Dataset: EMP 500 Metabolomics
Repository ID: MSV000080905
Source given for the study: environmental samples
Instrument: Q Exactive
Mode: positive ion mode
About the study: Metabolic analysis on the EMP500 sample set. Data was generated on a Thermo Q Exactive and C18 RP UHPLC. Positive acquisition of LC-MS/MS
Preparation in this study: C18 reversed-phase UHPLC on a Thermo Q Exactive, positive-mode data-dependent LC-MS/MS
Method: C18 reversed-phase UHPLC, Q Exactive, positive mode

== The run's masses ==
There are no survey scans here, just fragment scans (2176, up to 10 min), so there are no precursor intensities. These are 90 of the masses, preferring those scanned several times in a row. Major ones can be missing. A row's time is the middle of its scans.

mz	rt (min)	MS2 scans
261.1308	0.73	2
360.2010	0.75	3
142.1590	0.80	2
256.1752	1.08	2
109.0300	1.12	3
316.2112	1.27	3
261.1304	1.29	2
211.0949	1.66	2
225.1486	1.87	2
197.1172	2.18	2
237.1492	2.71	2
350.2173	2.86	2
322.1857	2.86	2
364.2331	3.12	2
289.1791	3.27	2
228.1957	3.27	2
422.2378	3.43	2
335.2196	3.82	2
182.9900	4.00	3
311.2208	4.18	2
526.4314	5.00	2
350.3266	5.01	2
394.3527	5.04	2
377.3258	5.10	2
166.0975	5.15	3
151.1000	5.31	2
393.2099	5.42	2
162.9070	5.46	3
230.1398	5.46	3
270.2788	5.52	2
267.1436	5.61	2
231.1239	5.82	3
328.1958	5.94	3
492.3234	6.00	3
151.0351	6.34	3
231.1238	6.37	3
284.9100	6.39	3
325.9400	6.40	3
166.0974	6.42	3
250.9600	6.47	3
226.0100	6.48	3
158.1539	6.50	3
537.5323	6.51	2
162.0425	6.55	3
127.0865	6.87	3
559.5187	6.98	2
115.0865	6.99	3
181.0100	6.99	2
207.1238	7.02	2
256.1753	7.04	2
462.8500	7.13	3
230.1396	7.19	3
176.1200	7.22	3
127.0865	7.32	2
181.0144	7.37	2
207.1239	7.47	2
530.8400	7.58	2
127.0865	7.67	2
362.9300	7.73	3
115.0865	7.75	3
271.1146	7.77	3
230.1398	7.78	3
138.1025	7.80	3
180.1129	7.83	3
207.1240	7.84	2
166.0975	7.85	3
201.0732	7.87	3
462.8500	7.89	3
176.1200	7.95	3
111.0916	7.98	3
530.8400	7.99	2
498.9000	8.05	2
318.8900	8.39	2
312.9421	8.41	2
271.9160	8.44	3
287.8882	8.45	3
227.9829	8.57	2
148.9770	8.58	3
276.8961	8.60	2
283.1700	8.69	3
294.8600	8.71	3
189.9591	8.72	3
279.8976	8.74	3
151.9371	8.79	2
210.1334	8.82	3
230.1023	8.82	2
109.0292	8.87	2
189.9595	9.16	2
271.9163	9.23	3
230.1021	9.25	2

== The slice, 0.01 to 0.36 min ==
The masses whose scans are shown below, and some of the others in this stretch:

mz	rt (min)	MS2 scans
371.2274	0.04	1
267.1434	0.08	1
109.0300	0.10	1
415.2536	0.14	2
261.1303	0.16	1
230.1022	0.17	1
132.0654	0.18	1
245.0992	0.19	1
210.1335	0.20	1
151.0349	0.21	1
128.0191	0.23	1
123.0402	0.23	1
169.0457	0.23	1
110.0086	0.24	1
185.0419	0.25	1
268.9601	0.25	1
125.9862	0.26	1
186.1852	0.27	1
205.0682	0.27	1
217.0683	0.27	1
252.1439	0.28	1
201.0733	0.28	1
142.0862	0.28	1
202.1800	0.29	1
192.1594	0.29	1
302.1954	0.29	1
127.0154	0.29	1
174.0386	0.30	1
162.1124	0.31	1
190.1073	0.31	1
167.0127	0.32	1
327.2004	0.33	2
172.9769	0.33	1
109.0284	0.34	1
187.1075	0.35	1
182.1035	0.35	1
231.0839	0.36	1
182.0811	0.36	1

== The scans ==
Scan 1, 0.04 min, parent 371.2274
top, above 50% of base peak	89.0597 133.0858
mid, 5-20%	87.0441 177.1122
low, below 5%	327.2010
Ion formula C16H35O9+; adduct and structure open.
Peak assignments:
- 87.0441 C4H7O2+
- 89.0597 C4H9O2+
- 133.0858 C6H13O3+
- 177.1122 C8H17O4+
- 327.2010 C14H31O8+ loss of C2H4O

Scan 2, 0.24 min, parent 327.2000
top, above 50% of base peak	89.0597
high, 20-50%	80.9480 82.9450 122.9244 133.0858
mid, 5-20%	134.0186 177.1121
Likely heptaethylene glycol, OCCOCCOCCOCCOCCOCCOCCO (C14H30O8, [M+H]+). A better scan would help confirm this.
Peak assignments:
- 89.0597 C4H9O2+ from *CCOCCO
- 133.0858 C6H13O3+ from *CCOCCOCCO
- 177.1121 C8H17O4+ from *CCOCCOCCOCCO
Candidates for C14H30O8 [M+H]+, with the chance of each:
- heptaethylene glycol, OCCOCCOCCOCCOCCOCCOCCO: 0.80
- not listed: 0.20

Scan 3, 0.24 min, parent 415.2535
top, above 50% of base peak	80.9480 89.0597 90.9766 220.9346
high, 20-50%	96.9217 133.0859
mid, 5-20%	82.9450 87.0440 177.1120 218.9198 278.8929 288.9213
Tentatively Nonaethylene glycol, OCCOCCOCCOCCOCCOCCOCCOCCOCCO (C18H38O10, [M+H]+). Some main peaks are unassigned, so the spectrum may be mixed.

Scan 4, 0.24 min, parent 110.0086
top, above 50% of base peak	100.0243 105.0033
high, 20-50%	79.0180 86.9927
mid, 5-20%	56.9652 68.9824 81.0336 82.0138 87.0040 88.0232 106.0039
Likely magnesium adduct ion: MgC3H4NO2+.

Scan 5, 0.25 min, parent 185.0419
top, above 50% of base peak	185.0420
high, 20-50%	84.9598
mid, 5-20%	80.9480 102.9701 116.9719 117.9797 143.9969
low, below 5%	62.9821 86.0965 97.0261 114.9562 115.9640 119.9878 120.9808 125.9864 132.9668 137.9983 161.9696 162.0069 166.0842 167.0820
Tentative composition C6H10NaO5+. A better scan would help confirm this.

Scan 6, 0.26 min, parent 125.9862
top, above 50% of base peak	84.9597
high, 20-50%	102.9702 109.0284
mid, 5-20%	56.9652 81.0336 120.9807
Likely calcium adduct ion: CaC3H4NO2+.

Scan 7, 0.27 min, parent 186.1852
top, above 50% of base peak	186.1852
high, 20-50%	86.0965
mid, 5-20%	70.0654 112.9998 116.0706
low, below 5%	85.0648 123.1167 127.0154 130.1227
C11H24NO+; most likely C11H23NO as [M+H]+. No structure assigned.
Peak assignments:
- 70.0654 C4H8N+
- 85.0648 C5H9O+
- 86.0965 C5H12N+
- 123.1167 C9H15+
- 130.1227 C7H16NO+ loss of C4H8
- 186.1852 C11H24NO+ (precursor)

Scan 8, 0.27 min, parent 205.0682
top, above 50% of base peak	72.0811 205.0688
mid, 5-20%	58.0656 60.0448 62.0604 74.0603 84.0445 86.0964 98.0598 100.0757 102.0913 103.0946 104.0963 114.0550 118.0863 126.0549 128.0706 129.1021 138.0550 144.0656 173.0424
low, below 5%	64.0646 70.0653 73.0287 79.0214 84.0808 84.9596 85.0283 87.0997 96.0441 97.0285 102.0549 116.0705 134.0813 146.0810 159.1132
Neutral losses: CH4O to 173.0424. Small ions: 138.0550 C7H8NO2+, 128.0706 C6H10NO2+, 126.0549 C6H8NO2+, 114.0550 C5H8NO2+, 102.0549 C4H8NO2+, 100.0757 C5H10NO+, 98.0598 C5H8NO+, 96.0441 C5H6NO+, 84.0808 C5H10N+, 84.0445 C4H6NO+, 74.0603 C3H8NO+, 70.0653 C4H8N+, 62.0604 C2H8NO+, 60.0448 C2H6NO+, 58.0656 C3H8N+. Commonly read as 84.0445 (glutamate or glutamine fragment), though other structures fit. No confident formula. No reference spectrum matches.

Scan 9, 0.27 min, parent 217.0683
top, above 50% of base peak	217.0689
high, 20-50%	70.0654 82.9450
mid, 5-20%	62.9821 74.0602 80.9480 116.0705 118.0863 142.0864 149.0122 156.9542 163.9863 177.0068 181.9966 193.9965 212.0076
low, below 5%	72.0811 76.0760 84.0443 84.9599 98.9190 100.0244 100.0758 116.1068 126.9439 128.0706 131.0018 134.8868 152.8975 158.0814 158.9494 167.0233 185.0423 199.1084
Small ions: 84.0443 C4H6NO+, 74.0602 C3H8NO+, 70.0654 C4H8N+. Commonly read as 70.0654 (proline immonium), though other structures fit. No confident formula. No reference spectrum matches.

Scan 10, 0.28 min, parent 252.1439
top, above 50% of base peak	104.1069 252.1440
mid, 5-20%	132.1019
Tentative composition C10H22NO6+.
Peak assignments:
- 104.1069 C5H14NO+
- 132.1019 C6H14NO2+
- 252.1440 C10H22NO6+ (precursor)

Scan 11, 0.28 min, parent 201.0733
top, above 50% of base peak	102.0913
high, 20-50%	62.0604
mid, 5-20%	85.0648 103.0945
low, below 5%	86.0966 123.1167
Reads as inorganic or metal-containing ion. A better scan would help confirm this.

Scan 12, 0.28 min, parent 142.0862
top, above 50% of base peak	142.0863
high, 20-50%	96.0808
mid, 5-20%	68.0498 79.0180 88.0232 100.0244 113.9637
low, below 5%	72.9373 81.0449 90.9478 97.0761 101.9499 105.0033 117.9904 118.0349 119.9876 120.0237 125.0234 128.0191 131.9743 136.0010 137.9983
Ion formula C7H12NO2+; adduct and structure open.
Peak assignments:
- 68.0498 C4H6N+ loss of C3H6O2
- 79.0180 C5H3O+
- 96.0808 C6H10N+ loss of CH2O2
- 142.0863 C7H12NO2+ (precursor)

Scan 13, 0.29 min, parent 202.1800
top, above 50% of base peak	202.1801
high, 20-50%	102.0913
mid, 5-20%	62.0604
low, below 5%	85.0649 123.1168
Likely 4-Hydroxy-1-(2-hydroxyethyl)-2,2,6,6-tetramethylpiperidine, CC1(C)CC(O)CC(C)(C)N1CCO (C11H23NO2, [M+H]+).
Peak assignments:
- 62.0604 C2H8NO+
- 85.0649 C5H9O+
- 102.0913 C5H12NO+
- 123.1168 C9H15+
- 202.1801 C11H24NO2+ (precursor)
Candidates for C11H23NO2 [M+H]+, with the chance of each:
- 4-Hydroxy-1-(2-hydroxyethyl)-2,2,6,6-tetramethylpiperidine, CC1(C)CC(O)CC(C)(C)N1CCO: 0.78
- 1-(2-hydroxyethyl)-2,2,5,6-tetramethylpiperidin-4-ol, CC1C(O)CC(C)(C)N(CCO)C1C: 0.04
- 1-(2-hydroxyethyl)-2,2,5,5-tetramethylpiperidin-4-ol, CC1(C)CN(CCO)C(C)(C)CC1O: 0.04
- not listed: 0.14

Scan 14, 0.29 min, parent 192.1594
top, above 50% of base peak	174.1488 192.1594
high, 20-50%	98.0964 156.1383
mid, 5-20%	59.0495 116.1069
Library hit: Triisopropanolamine; C9H21NO3; [M+H]+; CC(O)CN(CC(C)O)CC(C)O.
Peak assignments:
- 59.0495 C3H7O+
- 98.0964 C6H12N+
- 116.1069 C6H14NO+ loss of C3H8O2
- 156.1383 C9H18NO+ loss of 2 H2O
- 174.1488 C9H20NO2+ loss of H2O
- 192.1594 C9H22NO3+ (precursor)

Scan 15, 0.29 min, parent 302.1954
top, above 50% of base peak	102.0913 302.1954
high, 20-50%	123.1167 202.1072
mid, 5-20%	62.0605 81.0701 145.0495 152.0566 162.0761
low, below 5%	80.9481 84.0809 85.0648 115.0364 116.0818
Tentatively CC1(C)CC(OC(=O)CCC(=O)O)CC(C)(C)N1CCO or a related isomer (C15H27NO5, [M+H]+).
Peak assignments:
- 62.0605 C2H8NO+
- 81.0701 C6H9+
- 84.0809 C5H10N+
- 85.0648 C5H9O+
- 102.0913 C5H12NO+
- 123.1167 C9H15+
- 145.0495 C6H9O4+
- 162.0761 C6H12NO4+
- 202.1072 C9H16NO4+
- 302.1954 C15H28NO5+ (precursor)

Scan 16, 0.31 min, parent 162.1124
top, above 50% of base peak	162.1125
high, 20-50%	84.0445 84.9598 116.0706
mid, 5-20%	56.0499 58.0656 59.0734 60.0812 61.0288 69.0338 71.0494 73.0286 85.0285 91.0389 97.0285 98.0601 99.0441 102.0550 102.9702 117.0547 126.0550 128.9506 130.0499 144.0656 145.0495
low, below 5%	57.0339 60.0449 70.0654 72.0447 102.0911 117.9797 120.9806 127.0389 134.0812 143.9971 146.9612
Neutral losses: C2H4 to 134.0812, C2H7N to 117.0547, C2H6O to 116.0706, C3H9NO2 to 71.0494. Small ions: 134.0812 C5H12NO3+, 117.0547 C5H9O3+, 116.0706 C5H10NO2+, 102.0911 C5H12NO+, 102.0550 C4H8NO2+, 91.0389 C3H7O3+, 73.0286 C3H5O2+, 72.0447 C3H6NO+, 71.0494 C4H7O+, 70.0654 C4H8N+, 61.0288 C2H5O2+, 60.0812 C3H10N+, 60.0449 C2H6NO+, 58.0656 C3H8N+, 57.0339 C3H5O+, 56.0499 C3H6N+. No confident formula. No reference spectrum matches.

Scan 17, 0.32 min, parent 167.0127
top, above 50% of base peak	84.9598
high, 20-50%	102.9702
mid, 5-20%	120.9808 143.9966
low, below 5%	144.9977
Reads as inorganic or metal-containing ion.

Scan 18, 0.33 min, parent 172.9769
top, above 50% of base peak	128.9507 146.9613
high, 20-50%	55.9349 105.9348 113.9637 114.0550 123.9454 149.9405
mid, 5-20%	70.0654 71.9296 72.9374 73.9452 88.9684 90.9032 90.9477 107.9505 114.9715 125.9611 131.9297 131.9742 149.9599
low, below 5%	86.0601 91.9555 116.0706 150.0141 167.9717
Reads as inorganic or metal-containing ion.

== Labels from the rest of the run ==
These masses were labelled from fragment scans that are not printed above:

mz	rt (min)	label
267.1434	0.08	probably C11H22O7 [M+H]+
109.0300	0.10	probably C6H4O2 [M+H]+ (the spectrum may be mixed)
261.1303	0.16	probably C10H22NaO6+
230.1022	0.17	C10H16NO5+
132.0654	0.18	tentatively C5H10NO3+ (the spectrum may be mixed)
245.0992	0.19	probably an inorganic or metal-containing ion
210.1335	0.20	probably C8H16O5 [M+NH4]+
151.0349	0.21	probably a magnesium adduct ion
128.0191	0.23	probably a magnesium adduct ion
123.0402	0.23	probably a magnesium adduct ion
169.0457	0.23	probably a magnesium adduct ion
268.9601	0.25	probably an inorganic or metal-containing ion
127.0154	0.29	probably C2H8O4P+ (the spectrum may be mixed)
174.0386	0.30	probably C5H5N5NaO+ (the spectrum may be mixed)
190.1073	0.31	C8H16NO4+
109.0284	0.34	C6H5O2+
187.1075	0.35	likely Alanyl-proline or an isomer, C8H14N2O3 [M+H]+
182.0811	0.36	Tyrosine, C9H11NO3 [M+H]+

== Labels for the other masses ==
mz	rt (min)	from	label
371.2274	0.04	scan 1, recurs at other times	C16H35O9+ (perhaps background, or a peak's tail)
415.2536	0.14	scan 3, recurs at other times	tentatively Nonaethylene glycol, C18H38O10 [M+H]+ (the spectrum may be mixed), usually a lab contaminant (perhaps background, or a peak's tail)
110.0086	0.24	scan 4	probably a magnesium adduct ion
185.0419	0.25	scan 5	tentatively C6H10NaO5+
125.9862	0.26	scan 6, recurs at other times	probably a calcium adduct ion (perhaps background, or a peak's tail)
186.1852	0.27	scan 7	probably C11H23NO [M+H]+
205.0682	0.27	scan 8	unknown
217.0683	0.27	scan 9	unknown
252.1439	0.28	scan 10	tentatively C10H22NO6+
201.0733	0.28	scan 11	probably an inorganic or metal-containing ion
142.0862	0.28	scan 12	C7H12NO2+
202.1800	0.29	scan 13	likely 4-Hydroxy-1-(2-hydroxyethyl)-2,2,6,6-tetramethylpiperidine, C11H23NO2 [M+H]+, usually a lab contaminant
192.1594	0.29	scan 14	putatively Triisopropanolamine, C9H21NO3 [M+H]+, usually a lab contaminant
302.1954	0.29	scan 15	tentatively CC1(C)CC(OC(=O)CCC(=O)O)CC(C)(C)N1CCO or an isomer, C15H27NO5 [M+H]+, usually a lab contaminant
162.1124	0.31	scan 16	unknown
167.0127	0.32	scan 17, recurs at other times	probably an inorganic or metal-containing ion (perhaps background, or a peak's tail)
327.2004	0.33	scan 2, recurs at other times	likely heptaethylene glycol, C14H30O8 [M+H]+, usually a lab contaminant (perhaps background, or a peak's tail)
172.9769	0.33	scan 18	probably an inorganic or metal-containing ion
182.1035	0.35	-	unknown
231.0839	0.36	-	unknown